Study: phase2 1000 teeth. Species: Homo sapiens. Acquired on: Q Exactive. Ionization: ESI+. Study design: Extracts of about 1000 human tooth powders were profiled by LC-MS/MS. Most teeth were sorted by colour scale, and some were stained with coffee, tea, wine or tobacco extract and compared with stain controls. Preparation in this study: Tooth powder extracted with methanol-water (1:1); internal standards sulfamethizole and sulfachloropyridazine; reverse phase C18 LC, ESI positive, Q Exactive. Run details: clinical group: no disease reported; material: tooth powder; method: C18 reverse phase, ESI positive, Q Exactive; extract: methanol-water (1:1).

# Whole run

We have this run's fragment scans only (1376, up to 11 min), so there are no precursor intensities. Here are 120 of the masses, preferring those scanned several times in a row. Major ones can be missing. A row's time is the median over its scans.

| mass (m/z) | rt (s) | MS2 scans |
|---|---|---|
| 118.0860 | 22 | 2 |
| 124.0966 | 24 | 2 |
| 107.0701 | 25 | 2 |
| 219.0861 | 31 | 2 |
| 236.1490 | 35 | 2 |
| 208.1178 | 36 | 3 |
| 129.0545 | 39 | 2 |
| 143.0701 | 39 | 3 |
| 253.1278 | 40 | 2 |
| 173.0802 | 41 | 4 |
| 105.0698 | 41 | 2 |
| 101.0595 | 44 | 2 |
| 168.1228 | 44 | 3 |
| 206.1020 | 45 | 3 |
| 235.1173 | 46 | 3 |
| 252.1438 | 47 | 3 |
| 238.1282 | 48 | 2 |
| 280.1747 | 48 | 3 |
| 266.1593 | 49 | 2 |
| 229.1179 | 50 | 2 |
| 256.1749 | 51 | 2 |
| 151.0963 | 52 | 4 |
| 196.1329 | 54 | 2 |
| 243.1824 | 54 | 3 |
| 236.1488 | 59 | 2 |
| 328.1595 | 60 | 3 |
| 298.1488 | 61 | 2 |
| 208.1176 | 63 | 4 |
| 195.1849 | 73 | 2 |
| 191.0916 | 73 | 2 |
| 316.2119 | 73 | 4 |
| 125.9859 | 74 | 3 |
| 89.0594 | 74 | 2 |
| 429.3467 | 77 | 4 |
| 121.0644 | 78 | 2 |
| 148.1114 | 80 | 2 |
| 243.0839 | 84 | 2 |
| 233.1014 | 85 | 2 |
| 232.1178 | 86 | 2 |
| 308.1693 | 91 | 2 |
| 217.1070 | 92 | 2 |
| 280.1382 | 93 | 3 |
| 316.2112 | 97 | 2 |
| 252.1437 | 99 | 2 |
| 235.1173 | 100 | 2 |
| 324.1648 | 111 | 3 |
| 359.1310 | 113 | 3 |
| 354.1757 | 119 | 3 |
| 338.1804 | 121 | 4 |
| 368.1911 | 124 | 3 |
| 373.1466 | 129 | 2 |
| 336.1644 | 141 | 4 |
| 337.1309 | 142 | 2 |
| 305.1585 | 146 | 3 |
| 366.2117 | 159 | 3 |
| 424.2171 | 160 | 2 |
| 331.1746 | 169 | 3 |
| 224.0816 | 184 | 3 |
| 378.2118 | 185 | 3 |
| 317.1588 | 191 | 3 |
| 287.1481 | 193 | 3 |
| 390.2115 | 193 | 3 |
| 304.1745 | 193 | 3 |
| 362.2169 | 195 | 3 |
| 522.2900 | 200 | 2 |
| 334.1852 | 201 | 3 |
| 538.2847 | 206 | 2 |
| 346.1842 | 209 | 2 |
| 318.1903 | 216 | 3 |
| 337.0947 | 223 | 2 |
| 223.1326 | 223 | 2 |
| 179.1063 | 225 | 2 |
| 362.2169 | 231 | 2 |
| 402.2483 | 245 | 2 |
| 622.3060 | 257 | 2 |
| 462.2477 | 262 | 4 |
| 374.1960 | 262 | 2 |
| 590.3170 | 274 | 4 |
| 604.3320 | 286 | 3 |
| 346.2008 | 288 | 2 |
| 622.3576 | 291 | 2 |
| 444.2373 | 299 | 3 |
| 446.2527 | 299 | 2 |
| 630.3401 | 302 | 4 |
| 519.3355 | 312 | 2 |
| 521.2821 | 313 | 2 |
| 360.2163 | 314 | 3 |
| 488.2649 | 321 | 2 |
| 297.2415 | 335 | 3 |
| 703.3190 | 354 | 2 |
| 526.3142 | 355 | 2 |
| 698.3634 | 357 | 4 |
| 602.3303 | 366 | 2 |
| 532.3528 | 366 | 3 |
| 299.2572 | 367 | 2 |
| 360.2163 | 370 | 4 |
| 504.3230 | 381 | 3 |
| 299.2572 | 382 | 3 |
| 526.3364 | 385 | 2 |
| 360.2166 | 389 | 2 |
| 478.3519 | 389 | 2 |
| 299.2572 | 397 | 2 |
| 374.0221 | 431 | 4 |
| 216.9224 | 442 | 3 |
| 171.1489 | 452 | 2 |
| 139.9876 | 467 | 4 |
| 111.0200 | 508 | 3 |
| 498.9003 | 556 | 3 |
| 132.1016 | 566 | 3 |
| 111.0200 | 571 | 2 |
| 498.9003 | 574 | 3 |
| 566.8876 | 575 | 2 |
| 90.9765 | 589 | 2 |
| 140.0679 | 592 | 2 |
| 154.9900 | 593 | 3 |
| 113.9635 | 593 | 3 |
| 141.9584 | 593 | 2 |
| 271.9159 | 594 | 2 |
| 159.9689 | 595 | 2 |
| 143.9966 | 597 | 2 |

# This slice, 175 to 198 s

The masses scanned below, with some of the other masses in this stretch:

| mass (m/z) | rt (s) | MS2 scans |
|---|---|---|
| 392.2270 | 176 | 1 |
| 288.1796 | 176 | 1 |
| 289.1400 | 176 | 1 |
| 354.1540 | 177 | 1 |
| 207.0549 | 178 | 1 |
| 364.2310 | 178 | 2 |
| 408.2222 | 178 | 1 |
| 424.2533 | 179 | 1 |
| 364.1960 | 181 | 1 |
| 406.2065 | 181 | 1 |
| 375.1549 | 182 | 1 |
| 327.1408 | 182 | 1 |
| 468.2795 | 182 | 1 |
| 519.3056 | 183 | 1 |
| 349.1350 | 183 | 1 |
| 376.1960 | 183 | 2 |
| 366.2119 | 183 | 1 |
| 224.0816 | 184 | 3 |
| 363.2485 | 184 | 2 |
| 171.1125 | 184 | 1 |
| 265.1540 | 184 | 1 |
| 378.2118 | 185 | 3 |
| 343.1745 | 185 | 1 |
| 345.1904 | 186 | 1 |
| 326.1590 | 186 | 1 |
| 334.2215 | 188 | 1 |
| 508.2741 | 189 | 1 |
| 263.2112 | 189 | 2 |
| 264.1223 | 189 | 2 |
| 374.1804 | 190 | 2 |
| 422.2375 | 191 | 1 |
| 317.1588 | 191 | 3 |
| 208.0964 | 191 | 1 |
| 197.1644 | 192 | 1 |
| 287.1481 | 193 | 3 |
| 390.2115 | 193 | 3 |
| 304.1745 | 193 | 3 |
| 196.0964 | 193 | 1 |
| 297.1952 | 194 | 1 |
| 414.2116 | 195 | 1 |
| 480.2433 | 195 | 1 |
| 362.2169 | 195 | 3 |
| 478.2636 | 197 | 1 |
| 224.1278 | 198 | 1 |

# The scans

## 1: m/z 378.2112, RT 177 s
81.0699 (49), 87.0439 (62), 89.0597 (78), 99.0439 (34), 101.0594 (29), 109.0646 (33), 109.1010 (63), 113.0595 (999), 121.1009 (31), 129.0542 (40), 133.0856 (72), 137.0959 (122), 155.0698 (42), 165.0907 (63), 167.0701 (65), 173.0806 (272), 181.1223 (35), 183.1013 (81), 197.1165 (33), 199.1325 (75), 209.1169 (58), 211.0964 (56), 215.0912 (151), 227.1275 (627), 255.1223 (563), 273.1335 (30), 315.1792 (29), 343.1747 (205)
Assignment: C17H32NO8+; most likely C17H28O8 as [M+NH4]+. No structure assigned.
Peaks: 81.0699 = C6H9+; 87.0439 = C4H7O2+; 89.0597 = C4H9O2+; 109.1010 = C8H13+; 113.0595 = C6H9O2+; 133.0856 = C6H13O3+; 137.0959 = C9H13O+; 155.0698 = C8H11O3+; 165.0907 = C10H13O2+; 167.0701 = C9H11O3+; 173.0806 = C8H13O4+; 183.1013 = C10H15O3+; 199.1325 = C11H19O3+; 215.0912 = C10H15O5+; 227.1275 = C12H19O4+; 343.1747 = C17H27O7+ (H2O + NH3 lost)

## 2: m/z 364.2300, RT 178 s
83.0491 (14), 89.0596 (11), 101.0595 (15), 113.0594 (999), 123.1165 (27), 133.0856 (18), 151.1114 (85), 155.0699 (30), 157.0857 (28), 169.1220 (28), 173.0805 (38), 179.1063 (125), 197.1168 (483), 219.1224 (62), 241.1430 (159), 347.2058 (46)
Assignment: Best ion formula, uncertain: C17H34NO7+.
Peaks: 113.0594 = C6H9O2+; 151.1114 = C10H15O+; 179.1063 = C11H15O2+; 197.1168 = C11H17O3+; 219.1224 = C10H19O5+; 347.2058 = C17H31O7+ (NH3 lost)

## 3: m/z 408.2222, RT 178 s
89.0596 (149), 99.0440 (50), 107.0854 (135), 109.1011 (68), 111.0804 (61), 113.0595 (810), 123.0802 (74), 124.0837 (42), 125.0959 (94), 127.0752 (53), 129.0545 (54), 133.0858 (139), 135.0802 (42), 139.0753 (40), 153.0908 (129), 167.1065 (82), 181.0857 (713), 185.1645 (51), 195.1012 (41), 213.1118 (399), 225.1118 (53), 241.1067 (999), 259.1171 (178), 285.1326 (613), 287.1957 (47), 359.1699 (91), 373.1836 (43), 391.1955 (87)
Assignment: Best ion formula, uncertain: C18H34NO9+. This spectrum alone may not be enough to confirm it.
Peaks: 89.0596 = C4H9O2+; 99.0440 = C5H7O2+; 107.0854 = C8H11+; 109.1011 = C8H13+; 111.0804 = C7H11O+; 113.0595 = C6H9O2+; 123.0802 = C8H11O+; 125.0959 = C8H13O+; 127.0752 = C7H11O2+; 129.0545 = C6H9O3+; 133.0858 = C6H13O3+; 135.0802 = C9H11O+; 153.0908 = C9H13O2+; 167.1065 = C10H15O2+; 181.0857 = C10H13O3+; 195.1012 = C11H15O3+; 213.1118 = C11H17O4+; 259.1171 = C12H19O6+; 359.1699 = C17H27O8+; 373.1836 = C18H29O8+ (H2O + NH3 lost); 391.1955 = C18H31O9+ (NH3 lost)

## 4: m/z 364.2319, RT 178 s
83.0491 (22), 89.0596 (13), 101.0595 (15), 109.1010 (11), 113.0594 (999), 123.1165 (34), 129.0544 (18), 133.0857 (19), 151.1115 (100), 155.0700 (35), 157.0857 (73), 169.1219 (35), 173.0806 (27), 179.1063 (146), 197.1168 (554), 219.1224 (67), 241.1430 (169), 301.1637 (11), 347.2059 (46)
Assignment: Best ion formula, uncertain: C17H34NO7+.
Peaks: 113.0594 = C6H9O2+; 151.1115 = C10H15O+; 157.0857 = C8H13O3+; 179.1063 = C11H15O2+; 197.1168 = C11H17O3+; 219.1224 = C10H19O5+; 347.2059 = C17H31O7+ (NH3 lost)

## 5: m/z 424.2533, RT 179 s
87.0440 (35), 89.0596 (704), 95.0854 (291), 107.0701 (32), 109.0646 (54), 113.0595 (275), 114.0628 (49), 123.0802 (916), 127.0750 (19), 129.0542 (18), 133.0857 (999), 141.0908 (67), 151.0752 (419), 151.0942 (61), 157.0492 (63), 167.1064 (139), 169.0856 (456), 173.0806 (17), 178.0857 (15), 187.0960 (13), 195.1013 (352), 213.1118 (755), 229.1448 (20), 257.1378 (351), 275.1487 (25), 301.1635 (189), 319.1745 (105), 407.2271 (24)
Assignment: C19H38NO9+; most likely C19H34O9 as [M+NH4]+. No structure assigned.
Peaks: 89.0596 = C4H9O2+; 95.0854 = C7H11+; 109.0646 = C7H9O+; 113.0595 = C6H9O2+; 123.0802 = C8H11O+; 133.0857 = C6H13O3+; 141.0908 = C8H13O2+; 151.0752 = C9H11O2+; 157.0492 = C7H9O4+; 167.1064 = C10H15O2+; 169.0856 = C9H13O3+; 195.1013 = C11H15O3+; 213.1118 = C11H17O4+; 319.1745 = C15H27O7+

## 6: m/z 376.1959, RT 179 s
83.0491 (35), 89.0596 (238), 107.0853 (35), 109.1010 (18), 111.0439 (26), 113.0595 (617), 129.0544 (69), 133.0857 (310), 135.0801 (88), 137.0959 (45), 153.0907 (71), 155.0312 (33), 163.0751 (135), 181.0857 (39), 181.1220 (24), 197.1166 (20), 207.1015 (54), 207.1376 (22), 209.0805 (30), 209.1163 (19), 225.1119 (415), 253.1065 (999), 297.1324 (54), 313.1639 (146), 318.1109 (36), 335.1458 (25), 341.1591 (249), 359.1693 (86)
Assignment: C17H30NO8+; most likely C17H26O8 as [M+NH4]+. No structure assigned.
Peaks: 89.0596 = C4H9O2+; 113.0595 = C6H9O2+; 129.0544 = C6H9O3+; 133.0857 = C6H13O3+; 135.0801 = C9H11O+; 137.0959 = C9H13O+; 153.0907 = C9H13O2+; 163.0751 = C10H11O2+; 225.1119 = C12H17O4+; 297.1324 = C15H21O6+; 313.1639 = C16H25O6+ (CH5NO2 lost); 341.1591 = C17H25O7+ (H2O + NH3 lost); 359.1693 = C17H27O8+ (NH3 lost)

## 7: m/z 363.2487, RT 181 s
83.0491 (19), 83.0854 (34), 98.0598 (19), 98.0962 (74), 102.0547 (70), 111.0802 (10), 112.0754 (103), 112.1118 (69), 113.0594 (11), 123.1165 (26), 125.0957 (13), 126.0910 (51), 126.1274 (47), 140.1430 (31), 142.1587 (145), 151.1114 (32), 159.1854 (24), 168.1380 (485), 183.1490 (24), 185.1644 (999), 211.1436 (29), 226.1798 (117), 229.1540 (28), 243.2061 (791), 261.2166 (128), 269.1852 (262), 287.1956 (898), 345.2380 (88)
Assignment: C17H35N2O6+; most likely C17H34N2O6 as [M+H]+. No structure assigned.
Candidates for C17H34N2O6 [M+H]+, with the chance of each: O=C(NCCCCCCCCCNC(=O)OCCCO)OCCCO (in silico), p=0.15; other, p=0.85
Peaks: 98.0962 = C6H12N+; 102.0547 = C4H8NO2+; 112.0754 = C6H10NO+; 112.1118 = C7H14N+; 126.0910 = C7H12NO+; 126.1274 = C8H16N+; 142.1587 = C9H20N+; 168.1380 = C10H18NO+; 185.1644 = C10H21N2O+; 226.1798 = C13H24NO2+; 243.2061 = C13H27N2O2+; 261.2166 = C13H29N2O3+; 269.1852 = C14H25N2O3+; 287.1956 = C14H27N2O4+ (C3H8O2 lost); 345.2380 = C17H33N2O5+ (H2O lost)

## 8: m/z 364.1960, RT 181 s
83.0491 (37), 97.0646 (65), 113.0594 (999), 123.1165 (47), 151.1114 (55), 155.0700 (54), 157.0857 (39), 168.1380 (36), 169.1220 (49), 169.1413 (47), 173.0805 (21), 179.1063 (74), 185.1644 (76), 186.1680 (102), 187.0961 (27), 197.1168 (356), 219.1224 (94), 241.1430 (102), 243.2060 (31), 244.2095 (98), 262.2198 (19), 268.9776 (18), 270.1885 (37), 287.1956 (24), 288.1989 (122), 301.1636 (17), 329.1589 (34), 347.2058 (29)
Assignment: C16H30NO8+; most likely C16H26O8 as [M+NH4]+. No structure assigned.
Peaks: 97.0646 = C6H9O+; 113.0594 = C6H9O2+; 123.1165 = C9H15+; 151.1114 = C10H15O+; 155.0700 = C8H11O3+; 169.1220 = C10H17O2+; 179.1063 = C11H15O2+; 197.1168 = C11H17O3+; 219.1224 = C10H19O5+; 241.1430 = C13H21O4+

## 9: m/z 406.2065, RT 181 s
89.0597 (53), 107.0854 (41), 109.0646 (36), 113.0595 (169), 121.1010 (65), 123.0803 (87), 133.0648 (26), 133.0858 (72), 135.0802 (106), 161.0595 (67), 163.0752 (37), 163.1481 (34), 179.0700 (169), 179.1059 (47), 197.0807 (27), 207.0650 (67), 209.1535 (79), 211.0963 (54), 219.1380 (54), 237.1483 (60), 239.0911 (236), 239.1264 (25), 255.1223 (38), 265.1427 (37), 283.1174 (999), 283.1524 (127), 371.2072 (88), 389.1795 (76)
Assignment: Best ion formula, uncertain: C18H32NO9+. This spectrum alone may not be enough to confirm it. Much of the strong signal is not assigned to this ion.

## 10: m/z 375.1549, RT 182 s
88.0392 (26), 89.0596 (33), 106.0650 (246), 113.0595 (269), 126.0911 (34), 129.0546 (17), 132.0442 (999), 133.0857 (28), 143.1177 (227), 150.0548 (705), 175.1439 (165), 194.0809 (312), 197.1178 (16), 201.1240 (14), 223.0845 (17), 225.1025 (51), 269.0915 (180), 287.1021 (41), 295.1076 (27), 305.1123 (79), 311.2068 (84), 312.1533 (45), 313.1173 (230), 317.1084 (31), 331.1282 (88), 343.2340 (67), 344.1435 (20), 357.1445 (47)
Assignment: Ranked ion formulas (unconfirmed): C19H23N2O6+ 0.64. If right, neutral C19H22N2O6, [M+H]+. Under C19H23N2O6+: fragments: 357.1445 C19H21N2O5+, 331.1282 C17H19N2O5+, 313.1173 C17H17N2O4+, 305.1123 C15H17N2O5+, 287.1021 C15H15N2O4+, 269.0915 C15H13N2O3+, 225.1025 C14H13N2O+, 194.0809 C10H12NO3+, 150.0548 C8H8NO2+, 143.1177 C7H15N2O+, 132.0442 C8H6NO+, 113.0595 C6H9O2+, 106.0650 C7H8N+.

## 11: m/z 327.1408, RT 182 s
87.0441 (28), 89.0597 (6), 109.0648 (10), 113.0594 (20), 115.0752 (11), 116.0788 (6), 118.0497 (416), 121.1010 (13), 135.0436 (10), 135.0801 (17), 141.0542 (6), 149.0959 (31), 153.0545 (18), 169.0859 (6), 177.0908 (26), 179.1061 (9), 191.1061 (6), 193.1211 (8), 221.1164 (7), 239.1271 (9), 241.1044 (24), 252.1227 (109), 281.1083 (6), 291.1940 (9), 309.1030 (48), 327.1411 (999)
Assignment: Best ion formula, uncertain: C14H24NaO7+. This ion alone may not settle the call.

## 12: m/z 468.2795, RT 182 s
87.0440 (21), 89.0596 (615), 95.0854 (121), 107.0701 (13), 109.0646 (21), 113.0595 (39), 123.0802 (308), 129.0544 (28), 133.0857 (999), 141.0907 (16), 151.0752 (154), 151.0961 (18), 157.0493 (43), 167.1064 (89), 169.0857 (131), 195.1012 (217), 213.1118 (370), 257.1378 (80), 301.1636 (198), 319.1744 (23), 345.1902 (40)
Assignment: C21H42NO10+; most likely C21H38O10 as [M+NH4]+. No structure assigned.
Peaks: 89.0596 = C4H9O2+; 95.0854 = C7H11+; 123.0802 = C8H11O+; 133.0857 = C6H13O3+; 151.0752 = C9H11O2+; 157.0493 = C7H9O4+; 167.1064 = C10H15O2+; 169.0857 = C9H13O3+; 195.1012 = C11H15O3+; 213.1118 = C11H17O4+; 257.1378 = C13H21O5+

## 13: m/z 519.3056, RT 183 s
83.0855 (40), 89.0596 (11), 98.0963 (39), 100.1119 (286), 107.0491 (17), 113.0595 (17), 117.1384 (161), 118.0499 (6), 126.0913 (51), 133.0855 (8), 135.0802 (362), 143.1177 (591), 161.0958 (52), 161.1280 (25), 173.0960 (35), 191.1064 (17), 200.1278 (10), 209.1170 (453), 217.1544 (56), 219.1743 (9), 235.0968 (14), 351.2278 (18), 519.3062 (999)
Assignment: C28H43N2O7+; most likely C28H42N2O7 as [M+H]+. No structure assigned.
Candidates for C28H42N2O7 [M+H]+, with the chance of each: CC(C)(c1ccc(OCC(O)CO)cc1)c1ccc(OCC(O)COC(=O)NCCCCCCN)cc1 (in silico), p=0.22; other, p=0.78
Peaks: 83.0855 = C6H11+; 98.0963 = C6H12N+; 100.1119 = C6H14N+; 117.1384 = C6H17N2+; 126.0913 = C7H12NO+; 135.0802 = C9H11O+; 143.1177 = C7H15N2O+; 161.0958 = C11H13O+; 161.1280 = C7H17N2O2+; 173.0960 = C12H13O+; 209.1170 = C12H17O3+; 217.1544 = C10H21N2O3+; 519.3062 = precursor

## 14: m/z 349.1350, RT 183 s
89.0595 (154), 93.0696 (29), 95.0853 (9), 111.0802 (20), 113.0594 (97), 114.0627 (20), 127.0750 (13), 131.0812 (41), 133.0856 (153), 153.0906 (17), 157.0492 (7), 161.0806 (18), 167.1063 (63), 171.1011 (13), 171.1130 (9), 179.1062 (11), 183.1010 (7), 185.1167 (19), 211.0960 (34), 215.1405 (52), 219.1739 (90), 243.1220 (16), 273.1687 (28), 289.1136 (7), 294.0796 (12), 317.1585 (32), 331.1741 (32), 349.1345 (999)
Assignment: By mass alone: 171.1130 C8H15N2O2+, 133.0856 C6H13O3+, 131.0812 C5H11N2O2+, 127.0750 C7H11O2+, 113.0594 C6H9O2+, 111.0802 C7H11O+, 95.0853 C7H11+, 93.0696 C7H9+, 89.0595 C4H9O2+. Often a marker: 133.0856 (polyethylene glycol unit), 89.0595 (polyethylene glycol unit); isomers are possible.

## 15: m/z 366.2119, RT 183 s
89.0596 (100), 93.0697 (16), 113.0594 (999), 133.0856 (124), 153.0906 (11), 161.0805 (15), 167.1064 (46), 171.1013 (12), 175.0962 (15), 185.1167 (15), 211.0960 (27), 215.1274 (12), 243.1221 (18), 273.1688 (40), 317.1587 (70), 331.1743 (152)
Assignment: C16H32NO8+; most likely C16H28O8 as [M+NH4]+. No structure assigned.
Peaks: 89.0596 = C4H9O2+; 113.0594 = C6H9O2+; 133.0856 = C6H13O3+; 167.1064 = C10H15O2+; 317.1587 = C15H25O7+; 331.1743 = C16H27O7+ (H2O + NH3 lost)

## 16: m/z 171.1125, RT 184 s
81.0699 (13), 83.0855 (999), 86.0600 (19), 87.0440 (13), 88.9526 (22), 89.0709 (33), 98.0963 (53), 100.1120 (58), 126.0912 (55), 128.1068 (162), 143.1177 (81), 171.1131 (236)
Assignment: C8H15N2O2+; most likely C8H14N2O2 as [M+H]+. No structure assigned.
Candidates for C8H14N2O2 [M+H]+, with the chance of each: 1,4-diazecane-2,3-dione, O=C1NCCCCCCNC1=O, p=0.11; other, p=0.89
Peaks: 83.0855 = C6H11+ (C2H4N2O2 lost); 98.0963 = C6H12N+ (C2H3NO2 lost); 100.1120 = C6H14N+ (C2HNO2 lost); 126.0912 = C7H12NO+ (CH3NO lost); 128.1068 = C7H14NO+ (HNCO lost); 143.1177 = C7H15N2O+ (CO lost); 171.1131 = precursor

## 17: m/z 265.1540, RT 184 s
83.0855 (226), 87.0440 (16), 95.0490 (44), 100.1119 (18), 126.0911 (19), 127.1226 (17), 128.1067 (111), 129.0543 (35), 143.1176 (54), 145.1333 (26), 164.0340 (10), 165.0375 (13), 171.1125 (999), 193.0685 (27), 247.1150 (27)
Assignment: Ion formula C14H21N2O3+; adduct and structure open.
Peaks: 83.0855 = C6H11+; 95.0490 = C6H7O+; 128.1067 = C7H14NO+; 143.1176 = C7H15N2O+; 171.1125 = C8H15N2O2+ (C6H6O lost)

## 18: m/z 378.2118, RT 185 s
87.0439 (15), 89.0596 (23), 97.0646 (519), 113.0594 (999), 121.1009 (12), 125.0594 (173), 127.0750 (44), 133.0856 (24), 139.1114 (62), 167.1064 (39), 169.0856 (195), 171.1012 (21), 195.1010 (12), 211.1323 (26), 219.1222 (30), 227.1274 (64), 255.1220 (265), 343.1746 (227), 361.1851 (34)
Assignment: C17H32NO8+; most likely C17H28O8 as [M+NH4]+. No structure assigned. A better scan would help confirm this.
Peaks: 97.0646 = C6H9O+; 113.0594 = C6H9O2+; 125.0594 = C7H9O2+; 127.0750 = C7H11O2+; 139.1114 = C9H15O+; 169.0856 = C9H13O3+; 227.1274 = C12H19O4+; 343.1746 = C17H27O7+ (H2O + NH3 lost)

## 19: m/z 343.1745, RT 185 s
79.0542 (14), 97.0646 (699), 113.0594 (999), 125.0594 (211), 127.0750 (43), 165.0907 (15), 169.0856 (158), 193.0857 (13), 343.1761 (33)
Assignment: Appears at about the same time as scan 1, and together they fit one molecule, C17H28O8, as [M+NH4]+ there and [M+H-H2O]+ here. So this ion is probably C17H27O7+.
Peaks: 97.0646 = C6H9O+; 113.0594 = C6H9O2+; 125.0594 = C7H9O2+; 127.0750 = C7H11O2+; 169.0856 = C9H13O3+; 343.1761 = precursor

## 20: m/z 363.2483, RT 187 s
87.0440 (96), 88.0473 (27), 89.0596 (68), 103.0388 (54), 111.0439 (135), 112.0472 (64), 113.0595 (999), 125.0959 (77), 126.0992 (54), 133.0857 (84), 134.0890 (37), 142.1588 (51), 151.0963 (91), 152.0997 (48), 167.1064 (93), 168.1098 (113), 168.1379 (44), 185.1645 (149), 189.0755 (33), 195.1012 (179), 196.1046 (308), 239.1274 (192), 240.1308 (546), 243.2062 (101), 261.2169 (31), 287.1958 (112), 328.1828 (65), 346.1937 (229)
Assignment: C17H35N2O6+; most likely C17H34N2O6 as [M+H]+. No structure assigned. A better scan would help confirm this.
Candidates for C17H34N2O6 [M+H]+, with the chance of each: O=C(NCCCCCCCCCNC(=O)OCCCO)OCCCO (in silico), p=0.12; other, p=0.88
Peaks: 87.0440 = C4H7O2+; 89.0596 = C4H9O2+; 103.0388 = C4H7O3+; 111.0439 = C6H7O2+; 113.0595 = C6H9O2+; 125.0959 = C8H13O+; 133.0857 = C6H13O3+; 142.1588 = C9H20N+; 151.0963 = C6H15O4+; 167.1064 = C10H15O2+; 168.1379 = C10H18NO+; 185.1645 = C10H21N2O+; 195.1012 = C11H15O3+; 243.2062 = C13H27N2O2+; 287.1958 = C14H27N2O4+ (C3H8O2 lost)

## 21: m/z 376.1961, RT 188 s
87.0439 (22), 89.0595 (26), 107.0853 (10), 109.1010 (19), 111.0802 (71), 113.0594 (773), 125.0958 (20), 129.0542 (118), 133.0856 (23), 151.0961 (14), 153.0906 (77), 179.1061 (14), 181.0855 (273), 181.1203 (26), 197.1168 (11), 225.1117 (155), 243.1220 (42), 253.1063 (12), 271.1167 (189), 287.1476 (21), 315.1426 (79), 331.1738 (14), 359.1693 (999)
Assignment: C17H30NO8+; most likely C17H26O8 as [M+NH4]+. No structure assigned.
Peaks: 111.0802 = C7H11O+; 113.0594 = C6H9O2+; 129.0542 = C6H9O3+; 153.0906 = C9H13O2+; 181.0855 = C10H13O3+; 225.1117 = C12H17O4+; 243.1220 = C12H19O5+; 271.1167 = C13H19O6+; 315.1426 = C15H23O7+ (C2H7NO lost); 359.1693 = C17H27O8+ (NH3 lost)

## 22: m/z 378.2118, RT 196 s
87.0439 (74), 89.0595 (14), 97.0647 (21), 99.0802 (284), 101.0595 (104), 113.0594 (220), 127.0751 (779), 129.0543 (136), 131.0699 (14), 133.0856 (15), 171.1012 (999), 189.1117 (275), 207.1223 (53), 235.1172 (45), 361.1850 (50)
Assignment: C17H32NO8+; most likely C17H28O8 as [M+NH4]+. No structure assigned.
Peaks: 87.0439 = C4H7O2+; 99.0802 = C6H11O+; 101.0595 = C5H9O2+; 113.0594 = C6H9O2+; 127.0751 = C7H11O2+; 129.0543 = C6H9O3+; 171.1012 = C9H15O3+; 189.1117 = C9H17O4+; 207.1223 = C9H19O5+; 235.1172 = C10H19O6+; 361.1850 = C17H29O8+ (NH3 lost)

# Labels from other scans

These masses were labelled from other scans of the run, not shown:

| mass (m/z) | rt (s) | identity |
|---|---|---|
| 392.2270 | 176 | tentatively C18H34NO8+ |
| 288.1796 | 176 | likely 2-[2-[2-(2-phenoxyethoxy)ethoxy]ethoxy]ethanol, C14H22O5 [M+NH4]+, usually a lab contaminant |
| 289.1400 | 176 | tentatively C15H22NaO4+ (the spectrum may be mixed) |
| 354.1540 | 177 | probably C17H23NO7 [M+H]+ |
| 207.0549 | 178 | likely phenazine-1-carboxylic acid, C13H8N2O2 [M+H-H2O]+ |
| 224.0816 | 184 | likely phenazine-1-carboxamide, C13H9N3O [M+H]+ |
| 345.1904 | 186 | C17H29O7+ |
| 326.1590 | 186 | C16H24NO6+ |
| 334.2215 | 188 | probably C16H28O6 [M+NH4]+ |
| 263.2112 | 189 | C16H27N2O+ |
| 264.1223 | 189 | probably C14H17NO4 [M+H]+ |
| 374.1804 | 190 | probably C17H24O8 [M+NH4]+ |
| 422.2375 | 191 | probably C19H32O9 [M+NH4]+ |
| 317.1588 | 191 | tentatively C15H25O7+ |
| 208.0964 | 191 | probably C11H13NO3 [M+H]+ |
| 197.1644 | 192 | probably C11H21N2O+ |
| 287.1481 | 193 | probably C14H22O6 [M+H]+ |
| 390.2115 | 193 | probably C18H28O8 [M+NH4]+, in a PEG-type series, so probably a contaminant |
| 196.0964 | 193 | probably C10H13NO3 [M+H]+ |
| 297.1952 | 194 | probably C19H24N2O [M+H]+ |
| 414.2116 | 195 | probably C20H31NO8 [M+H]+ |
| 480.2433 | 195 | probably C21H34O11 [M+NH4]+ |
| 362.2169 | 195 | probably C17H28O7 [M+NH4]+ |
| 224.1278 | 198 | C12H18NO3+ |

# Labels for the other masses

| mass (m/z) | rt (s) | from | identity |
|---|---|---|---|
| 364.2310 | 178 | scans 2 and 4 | tentatively C17H34NO7+ |
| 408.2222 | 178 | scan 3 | tentatively C18H34NO9+ |
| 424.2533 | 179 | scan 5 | probably C19H34O9 [M+NH4]+ |
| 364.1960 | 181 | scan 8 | probably C16H26O8 [M+NH4]+ |
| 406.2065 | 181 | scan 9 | tentatively C18H32NO9+ (the spectrum may be mixed) |
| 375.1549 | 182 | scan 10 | unassigned |
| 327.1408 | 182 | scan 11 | tentatively C14H24NaO7+ |
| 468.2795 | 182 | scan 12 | probably C21H38O10 [M+NH4]+ |
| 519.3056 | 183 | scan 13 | probably C28H42N2O7 [M+H]+ |
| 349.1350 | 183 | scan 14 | unassigned |
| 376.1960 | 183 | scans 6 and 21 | probably C17H26O8 [M+NH4]+ |
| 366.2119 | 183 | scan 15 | probably C16H28O8 [M+NH4]+ |
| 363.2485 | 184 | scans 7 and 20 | probably C17H34N2O6 [M+H]+ |
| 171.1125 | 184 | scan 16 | probably C8H14N2O2 [M+H]+ |
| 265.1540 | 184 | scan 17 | C14H21N2O3+ |
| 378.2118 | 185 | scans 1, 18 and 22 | probably C17H28O8 [M+NH4]+ |
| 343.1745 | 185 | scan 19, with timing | probably [M+H-H2O]+ of the molecule that gives 378.2118 (C17H28O8) |
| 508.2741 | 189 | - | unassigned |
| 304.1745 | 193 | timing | probably [M+NH4]+ of the molecule that gives 287.1481 (C14H22O6) |
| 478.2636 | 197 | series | likely an ethoxylated polymer, in a series 44.026 Da apart in neutral mass |

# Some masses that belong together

- At 185 s, 2 masses probably come from one molecule, C17H28O8: 378.2118 [M+NH4]+ and 343.1745 [M+H-H2O]+.
- At 193 s, 2 masses probably come from one molecule, C14H22O6: 287.1481 [M+H]+ and 304.1745 [M+NH4]+.